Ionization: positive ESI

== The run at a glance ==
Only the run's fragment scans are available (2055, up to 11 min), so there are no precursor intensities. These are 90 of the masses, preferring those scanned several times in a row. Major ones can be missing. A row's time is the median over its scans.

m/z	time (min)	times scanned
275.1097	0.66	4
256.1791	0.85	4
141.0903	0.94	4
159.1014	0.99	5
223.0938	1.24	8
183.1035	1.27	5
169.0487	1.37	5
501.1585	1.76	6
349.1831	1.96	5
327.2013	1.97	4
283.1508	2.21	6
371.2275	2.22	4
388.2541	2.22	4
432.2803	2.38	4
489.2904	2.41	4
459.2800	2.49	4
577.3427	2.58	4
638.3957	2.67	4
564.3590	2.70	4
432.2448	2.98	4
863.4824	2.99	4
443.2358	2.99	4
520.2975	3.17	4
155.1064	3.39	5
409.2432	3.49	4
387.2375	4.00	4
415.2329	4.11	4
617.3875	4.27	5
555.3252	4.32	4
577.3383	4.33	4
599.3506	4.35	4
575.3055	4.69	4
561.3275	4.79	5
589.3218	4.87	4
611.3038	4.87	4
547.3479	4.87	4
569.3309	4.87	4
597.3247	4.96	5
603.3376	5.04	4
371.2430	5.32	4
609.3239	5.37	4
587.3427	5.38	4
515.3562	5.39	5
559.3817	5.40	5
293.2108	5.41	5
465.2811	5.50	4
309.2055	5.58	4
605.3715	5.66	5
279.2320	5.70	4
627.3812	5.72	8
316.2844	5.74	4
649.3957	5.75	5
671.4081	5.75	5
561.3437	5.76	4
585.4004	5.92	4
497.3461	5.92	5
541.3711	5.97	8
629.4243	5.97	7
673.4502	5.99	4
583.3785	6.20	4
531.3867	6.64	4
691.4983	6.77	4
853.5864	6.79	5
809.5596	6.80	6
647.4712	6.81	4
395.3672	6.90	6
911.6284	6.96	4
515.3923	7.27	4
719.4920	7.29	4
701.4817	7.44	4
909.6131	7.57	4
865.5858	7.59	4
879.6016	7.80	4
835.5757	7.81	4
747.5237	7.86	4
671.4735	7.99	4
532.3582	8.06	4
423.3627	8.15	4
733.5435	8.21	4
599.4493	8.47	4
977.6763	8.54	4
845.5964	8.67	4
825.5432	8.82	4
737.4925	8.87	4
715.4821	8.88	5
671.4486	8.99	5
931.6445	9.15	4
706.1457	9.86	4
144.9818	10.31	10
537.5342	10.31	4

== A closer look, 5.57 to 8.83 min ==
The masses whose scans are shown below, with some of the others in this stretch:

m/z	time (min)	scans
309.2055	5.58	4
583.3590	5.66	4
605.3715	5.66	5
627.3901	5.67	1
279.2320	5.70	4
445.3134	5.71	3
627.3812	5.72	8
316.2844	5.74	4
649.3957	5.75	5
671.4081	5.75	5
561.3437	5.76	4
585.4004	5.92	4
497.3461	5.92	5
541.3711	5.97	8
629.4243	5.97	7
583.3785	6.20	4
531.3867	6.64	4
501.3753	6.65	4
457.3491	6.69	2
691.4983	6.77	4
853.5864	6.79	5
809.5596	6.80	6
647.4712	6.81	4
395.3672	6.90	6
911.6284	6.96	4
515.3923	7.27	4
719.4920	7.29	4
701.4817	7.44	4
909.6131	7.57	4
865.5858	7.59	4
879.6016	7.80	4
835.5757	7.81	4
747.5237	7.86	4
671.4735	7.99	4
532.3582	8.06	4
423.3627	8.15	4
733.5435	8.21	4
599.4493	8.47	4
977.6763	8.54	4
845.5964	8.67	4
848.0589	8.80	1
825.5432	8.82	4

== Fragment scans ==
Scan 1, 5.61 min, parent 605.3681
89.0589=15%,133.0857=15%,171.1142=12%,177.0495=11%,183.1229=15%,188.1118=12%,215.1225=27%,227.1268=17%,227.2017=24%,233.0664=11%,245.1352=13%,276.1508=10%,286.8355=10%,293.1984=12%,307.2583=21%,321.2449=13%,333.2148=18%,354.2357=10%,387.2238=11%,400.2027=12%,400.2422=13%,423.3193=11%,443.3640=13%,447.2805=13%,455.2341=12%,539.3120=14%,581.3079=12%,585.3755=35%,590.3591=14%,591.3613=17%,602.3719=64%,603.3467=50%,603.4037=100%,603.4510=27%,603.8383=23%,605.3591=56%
Fragments with one fitting formula: 133.0857 C6H13O3+, 89.0589 C4H9O2+. No formula scored well. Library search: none.

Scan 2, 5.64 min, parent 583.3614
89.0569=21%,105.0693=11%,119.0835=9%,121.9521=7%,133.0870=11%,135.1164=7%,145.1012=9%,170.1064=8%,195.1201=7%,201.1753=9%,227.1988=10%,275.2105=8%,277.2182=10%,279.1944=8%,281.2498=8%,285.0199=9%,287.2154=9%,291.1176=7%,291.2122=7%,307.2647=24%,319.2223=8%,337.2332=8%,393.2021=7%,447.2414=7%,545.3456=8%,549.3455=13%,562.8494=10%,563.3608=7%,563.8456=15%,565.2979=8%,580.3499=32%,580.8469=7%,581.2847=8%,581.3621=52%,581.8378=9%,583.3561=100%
Best ion formula, uncertain: C33H52NaO7+. This scan alone may not settle the call.

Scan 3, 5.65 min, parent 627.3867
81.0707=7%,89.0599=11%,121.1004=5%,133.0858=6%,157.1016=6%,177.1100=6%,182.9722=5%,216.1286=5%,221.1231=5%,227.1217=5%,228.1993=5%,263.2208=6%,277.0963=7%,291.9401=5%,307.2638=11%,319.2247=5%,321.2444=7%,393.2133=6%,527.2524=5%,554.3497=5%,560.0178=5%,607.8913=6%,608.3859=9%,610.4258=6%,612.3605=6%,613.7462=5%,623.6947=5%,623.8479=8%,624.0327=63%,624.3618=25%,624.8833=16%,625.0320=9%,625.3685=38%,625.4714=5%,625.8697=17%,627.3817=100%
Fragments with one fitting formula: 157.1016 C12H13+, 133.0858 C6H13O3+, 121.1004 C9H13+, 89.0599 C4H9O2+. No formula scored well. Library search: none.

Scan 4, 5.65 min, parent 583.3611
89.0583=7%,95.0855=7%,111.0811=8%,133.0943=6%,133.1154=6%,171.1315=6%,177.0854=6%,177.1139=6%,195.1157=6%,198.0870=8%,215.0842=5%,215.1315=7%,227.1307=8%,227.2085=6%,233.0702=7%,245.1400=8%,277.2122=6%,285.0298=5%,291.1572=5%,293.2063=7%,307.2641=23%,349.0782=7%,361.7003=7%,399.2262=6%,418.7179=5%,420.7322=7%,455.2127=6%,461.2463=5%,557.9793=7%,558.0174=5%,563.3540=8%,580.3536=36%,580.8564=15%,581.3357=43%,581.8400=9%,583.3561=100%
Best ion formula, uncertain: C33H52NaO7+. This scan alone may not settle the call.

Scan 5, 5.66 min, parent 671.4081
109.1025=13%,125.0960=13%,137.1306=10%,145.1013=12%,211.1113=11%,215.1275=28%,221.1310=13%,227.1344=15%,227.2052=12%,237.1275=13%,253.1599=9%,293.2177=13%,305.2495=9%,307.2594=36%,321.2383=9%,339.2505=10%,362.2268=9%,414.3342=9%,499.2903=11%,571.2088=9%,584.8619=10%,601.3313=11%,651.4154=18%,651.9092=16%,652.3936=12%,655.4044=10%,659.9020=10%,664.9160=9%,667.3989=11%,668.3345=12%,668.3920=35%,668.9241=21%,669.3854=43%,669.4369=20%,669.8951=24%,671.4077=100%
Fragments with one fitting formula: 145.1013 C11H13+, 125.0960 C8H13O+. No formula scored well. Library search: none.

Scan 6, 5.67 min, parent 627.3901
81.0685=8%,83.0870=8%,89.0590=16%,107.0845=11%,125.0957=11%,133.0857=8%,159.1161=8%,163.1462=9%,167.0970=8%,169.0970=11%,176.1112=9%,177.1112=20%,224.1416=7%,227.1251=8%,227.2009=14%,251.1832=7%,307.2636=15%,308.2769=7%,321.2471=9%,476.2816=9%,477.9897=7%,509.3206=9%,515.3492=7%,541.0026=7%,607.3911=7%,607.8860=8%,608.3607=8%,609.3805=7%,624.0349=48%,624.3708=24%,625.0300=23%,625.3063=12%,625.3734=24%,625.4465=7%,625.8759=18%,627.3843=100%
Best ion formula, uncertain: C35H56NaO8+. This scan alone may not settle the call.

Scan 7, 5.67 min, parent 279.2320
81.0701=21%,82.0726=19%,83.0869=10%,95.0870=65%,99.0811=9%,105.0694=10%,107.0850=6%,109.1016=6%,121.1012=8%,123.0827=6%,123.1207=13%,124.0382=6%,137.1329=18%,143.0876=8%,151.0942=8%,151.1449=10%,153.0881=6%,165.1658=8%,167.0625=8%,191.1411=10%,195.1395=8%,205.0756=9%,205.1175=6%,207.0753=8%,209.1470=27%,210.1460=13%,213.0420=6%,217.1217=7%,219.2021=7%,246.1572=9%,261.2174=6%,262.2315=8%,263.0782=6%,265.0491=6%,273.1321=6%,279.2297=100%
Fragments with one fitting formula: 137.1329 C10H17+, 121.1012 C9H13+, 109.1016 C8H13+, 107.0850 C8H11+, 105.0694 C8H9+, 81.0701 C6H9+. No formula scored well. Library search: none.

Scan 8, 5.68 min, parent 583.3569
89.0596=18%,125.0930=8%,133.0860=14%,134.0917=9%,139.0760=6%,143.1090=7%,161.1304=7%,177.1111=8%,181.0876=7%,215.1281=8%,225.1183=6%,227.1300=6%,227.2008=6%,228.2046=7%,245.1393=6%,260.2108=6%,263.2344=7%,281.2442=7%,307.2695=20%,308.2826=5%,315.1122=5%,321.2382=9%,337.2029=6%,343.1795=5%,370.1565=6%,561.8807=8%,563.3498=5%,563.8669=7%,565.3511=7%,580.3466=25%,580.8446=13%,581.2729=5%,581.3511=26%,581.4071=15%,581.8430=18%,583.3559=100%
Losses from the precursor: HF to 563.3498. Fragments with one fitting formula: 133.0860 C6H13O3+, 89.0596 C4H9O2+. No formula scored well. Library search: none.

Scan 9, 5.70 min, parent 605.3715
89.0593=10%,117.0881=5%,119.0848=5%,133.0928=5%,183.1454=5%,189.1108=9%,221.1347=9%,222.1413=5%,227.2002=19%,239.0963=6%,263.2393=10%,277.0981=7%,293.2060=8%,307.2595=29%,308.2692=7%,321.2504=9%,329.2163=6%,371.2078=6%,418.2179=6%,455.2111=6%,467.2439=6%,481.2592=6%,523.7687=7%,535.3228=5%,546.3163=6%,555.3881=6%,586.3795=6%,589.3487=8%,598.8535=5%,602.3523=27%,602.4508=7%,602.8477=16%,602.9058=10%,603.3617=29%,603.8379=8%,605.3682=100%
Best ion formula, uncertain: C34H53O9+. This scan alone may not settle the call.

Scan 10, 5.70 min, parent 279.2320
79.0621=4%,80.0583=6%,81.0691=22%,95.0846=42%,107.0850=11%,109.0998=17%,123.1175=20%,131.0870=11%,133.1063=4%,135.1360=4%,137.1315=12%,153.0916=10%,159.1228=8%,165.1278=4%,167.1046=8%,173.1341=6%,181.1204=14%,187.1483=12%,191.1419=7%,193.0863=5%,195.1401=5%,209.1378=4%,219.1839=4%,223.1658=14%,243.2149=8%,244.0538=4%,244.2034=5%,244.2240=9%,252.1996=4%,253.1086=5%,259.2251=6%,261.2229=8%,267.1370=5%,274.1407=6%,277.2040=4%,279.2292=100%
Losses from the precursor: HF to 259.2251. Fragments with one fitting formula: 165.1278 C11H17O+, 137.1315 C10H17+, 107.0850 C8H11+, 95.0846 C7H11+, 81.0691 C6H9+. No formula scored well. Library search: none.

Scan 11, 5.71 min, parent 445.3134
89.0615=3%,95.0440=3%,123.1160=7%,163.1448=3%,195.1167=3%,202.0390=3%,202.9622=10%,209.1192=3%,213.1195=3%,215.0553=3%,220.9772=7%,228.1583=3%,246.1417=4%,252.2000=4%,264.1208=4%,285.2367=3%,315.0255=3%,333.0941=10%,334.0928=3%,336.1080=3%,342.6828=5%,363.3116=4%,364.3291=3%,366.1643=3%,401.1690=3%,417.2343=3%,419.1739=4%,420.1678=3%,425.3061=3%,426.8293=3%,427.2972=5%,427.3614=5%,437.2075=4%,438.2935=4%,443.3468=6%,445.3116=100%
Ion formula C22H46NaO7+; adduct and structure open. Another ion of the same compound would help confirm this.

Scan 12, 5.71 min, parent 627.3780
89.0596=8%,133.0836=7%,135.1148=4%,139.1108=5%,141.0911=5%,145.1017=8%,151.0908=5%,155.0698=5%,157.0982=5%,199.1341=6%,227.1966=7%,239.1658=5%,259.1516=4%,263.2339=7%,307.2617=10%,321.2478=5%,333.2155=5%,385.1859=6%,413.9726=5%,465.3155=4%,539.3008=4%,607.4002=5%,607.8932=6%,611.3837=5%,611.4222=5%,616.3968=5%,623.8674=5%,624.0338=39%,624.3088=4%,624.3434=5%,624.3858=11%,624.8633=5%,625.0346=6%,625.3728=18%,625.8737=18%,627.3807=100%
Fragments with one fitting formula: 141.0911 C8H13O2+, 89.0596 C4H9O2+. No formula scored well. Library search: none.

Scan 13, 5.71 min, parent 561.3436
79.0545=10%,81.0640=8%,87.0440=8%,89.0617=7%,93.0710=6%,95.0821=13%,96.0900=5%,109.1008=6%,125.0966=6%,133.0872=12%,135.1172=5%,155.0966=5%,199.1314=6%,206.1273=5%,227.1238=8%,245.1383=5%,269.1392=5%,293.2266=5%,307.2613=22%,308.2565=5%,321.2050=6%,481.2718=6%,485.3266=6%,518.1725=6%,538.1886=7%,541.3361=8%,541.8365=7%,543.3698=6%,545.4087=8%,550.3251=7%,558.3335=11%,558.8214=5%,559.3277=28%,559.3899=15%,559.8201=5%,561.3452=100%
Losses from the precursor: HF to 541.3361. Fragments with one fitting formula: 135.1172 C10H15+, 109.1008 C8H13+, 87.0440 C4H7O2+, 79.0545 C6H7+. No formula scored well. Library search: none.

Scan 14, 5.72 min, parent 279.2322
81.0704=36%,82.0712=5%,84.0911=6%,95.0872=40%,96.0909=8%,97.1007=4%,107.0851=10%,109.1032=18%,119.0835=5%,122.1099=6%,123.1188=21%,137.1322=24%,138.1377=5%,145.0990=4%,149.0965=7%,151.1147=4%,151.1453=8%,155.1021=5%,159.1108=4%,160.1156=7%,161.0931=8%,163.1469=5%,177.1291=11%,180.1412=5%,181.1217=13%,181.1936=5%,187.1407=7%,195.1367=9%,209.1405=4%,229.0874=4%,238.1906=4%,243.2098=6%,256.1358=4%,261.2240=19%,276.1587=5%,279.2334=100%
Losses from the precursor: 2 H2O to 243.2098. Fragments with one fitting formula: 149.0965 C10H13O+, 137.1322 C10H17+, 107.0851 C8H11+, 97.1007 C7H13+, 81.0704 C6H9+. No formula scored well. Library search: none.

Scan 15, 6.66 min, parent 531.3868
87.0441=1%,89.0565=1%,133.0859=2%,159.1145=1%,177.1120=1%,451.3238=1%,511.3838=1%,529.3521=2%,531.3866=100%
Best ion formula, uncertain: C27H56NaO8+. This scan alone may not settle the call.
Peak assignments: m/z 531.3866 C27H56NaO8+ precursor; m/z 451.3238 C23H47O8+ (C4H9Na lost); m/z 87.0441 C4H7O2+
Candidates for C27H56O8 [M+Na]+, with the chance of each: CCCCCCCCCCCCCOCCOCCOCCOCCOCCOCCOCCO: 29%; other: 71%

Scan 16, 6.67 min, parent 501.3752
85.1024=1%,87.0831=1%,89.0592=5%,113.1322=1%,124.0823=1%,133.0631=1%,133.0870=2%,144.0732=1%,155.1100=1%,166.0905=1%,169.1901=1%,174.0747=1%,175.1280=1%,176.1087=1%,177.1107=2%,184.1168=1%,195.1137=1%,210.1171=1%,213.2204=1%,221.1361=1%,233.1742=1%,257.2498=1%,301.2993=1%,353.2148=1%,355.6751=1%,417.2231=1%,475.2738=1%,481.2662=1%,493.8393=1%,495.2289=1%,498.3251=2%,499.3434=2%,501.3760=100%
Best ion formula, uncertain: C26H54NaO7+.

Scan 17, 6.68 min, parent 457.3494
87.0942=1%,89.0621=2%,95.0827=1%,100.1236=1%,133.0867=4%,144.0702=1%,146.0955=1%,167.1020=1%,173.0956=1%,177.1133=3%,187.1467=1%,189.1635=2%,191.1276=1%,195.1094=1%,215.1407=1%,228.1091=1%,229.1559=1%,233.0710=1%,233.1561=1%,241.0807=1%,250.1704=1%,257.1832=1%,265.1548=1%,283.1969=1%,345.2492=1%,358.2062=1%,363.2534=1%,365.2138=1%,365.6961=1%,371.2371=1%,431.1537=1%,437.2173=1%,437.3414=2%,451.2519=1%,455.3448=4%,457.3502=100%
Losses from the precursor: HF to 437.3414. Fragments with one fitting formula: 146.0955 C10H12N+. No formula scored well. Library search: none.

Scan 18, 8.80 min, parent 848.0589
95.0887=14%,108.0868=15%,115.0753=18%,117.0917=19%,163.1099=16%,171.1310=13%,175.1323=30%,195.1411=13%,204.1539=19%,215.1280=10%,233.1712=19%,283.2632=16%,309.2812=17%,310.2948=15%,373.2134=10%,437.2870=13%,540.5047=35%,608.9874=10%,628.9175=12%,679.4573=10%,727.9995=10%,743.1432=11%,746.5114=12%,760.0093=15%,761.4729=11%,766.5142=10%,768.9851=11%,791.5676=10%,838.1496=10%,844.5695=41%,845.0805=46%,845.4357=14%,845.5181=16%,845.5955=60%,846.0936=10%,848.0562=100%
Fragments with one fitting formula: 115.0753 C6H11O2+. No formula scored well. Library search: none.

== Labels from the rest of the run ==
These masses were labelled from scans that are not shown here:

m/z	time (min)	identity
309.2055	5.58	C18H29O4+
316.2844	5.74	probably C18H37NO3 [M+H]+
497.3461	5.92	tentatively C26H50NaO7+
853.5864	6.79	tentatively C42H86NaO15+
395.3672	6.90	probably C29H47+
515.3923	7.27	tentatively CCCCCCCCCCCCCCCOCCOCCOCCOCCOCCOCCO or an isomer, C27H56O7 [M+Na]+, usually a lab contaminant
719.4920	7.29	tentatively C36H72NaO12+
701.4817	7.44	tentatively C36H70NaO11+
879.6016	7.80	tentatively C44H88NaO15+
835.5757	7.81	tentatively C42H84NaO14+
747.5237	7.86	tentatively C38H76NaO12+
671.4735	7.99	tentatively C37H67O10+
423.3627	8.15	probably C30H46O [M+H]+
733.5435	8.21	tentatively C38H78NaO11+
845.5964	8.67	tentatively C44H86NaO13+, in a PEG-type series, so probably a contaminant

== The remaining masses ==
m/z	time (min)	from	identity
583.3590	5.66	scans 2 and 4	tentatively C33H52NaO7+
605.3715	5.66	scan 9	tentatively C34H53O9+
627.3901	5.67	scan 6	tentatively C35H56NaO8+
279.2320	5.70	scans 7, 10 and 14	no label
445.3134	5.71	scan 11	probably C22H46NaO7+
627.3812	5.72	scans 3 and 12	no label
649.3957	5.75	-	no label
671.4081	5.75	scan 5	no label
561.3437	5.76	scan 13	no label
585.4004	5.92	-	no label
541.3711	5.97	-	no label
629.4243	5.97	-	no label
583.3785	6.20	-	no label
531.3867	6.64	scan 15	tentatively C27H56NaO8+, in a PEG-type series, so probably a contaminant
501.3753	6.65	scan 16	tentatively C26H54NaO7+, in a PEG-type series, so probably a contaminant
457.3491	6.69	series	probably an ethoxylated polymer, one of a series with steps of C2H4O
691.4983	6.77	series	probably an ethoxylated polymer, one of a series with steps of C2H4O
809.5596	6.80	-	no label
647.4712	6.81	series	probably an ethoxylated polymer, one of a series with steps of C2H4O
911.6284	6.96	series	probably an ethoxylated polymer, one of a series with steps of C2H4O
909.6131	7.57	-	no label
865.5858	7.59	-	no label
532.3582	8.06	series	probably an ethoxylated polymer, one of a series with steps of C2H4O
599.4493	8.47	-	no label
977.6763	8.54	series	probably an ethoxylated polymer, one of a series with steps of C2H4O
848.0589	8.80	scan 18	no label
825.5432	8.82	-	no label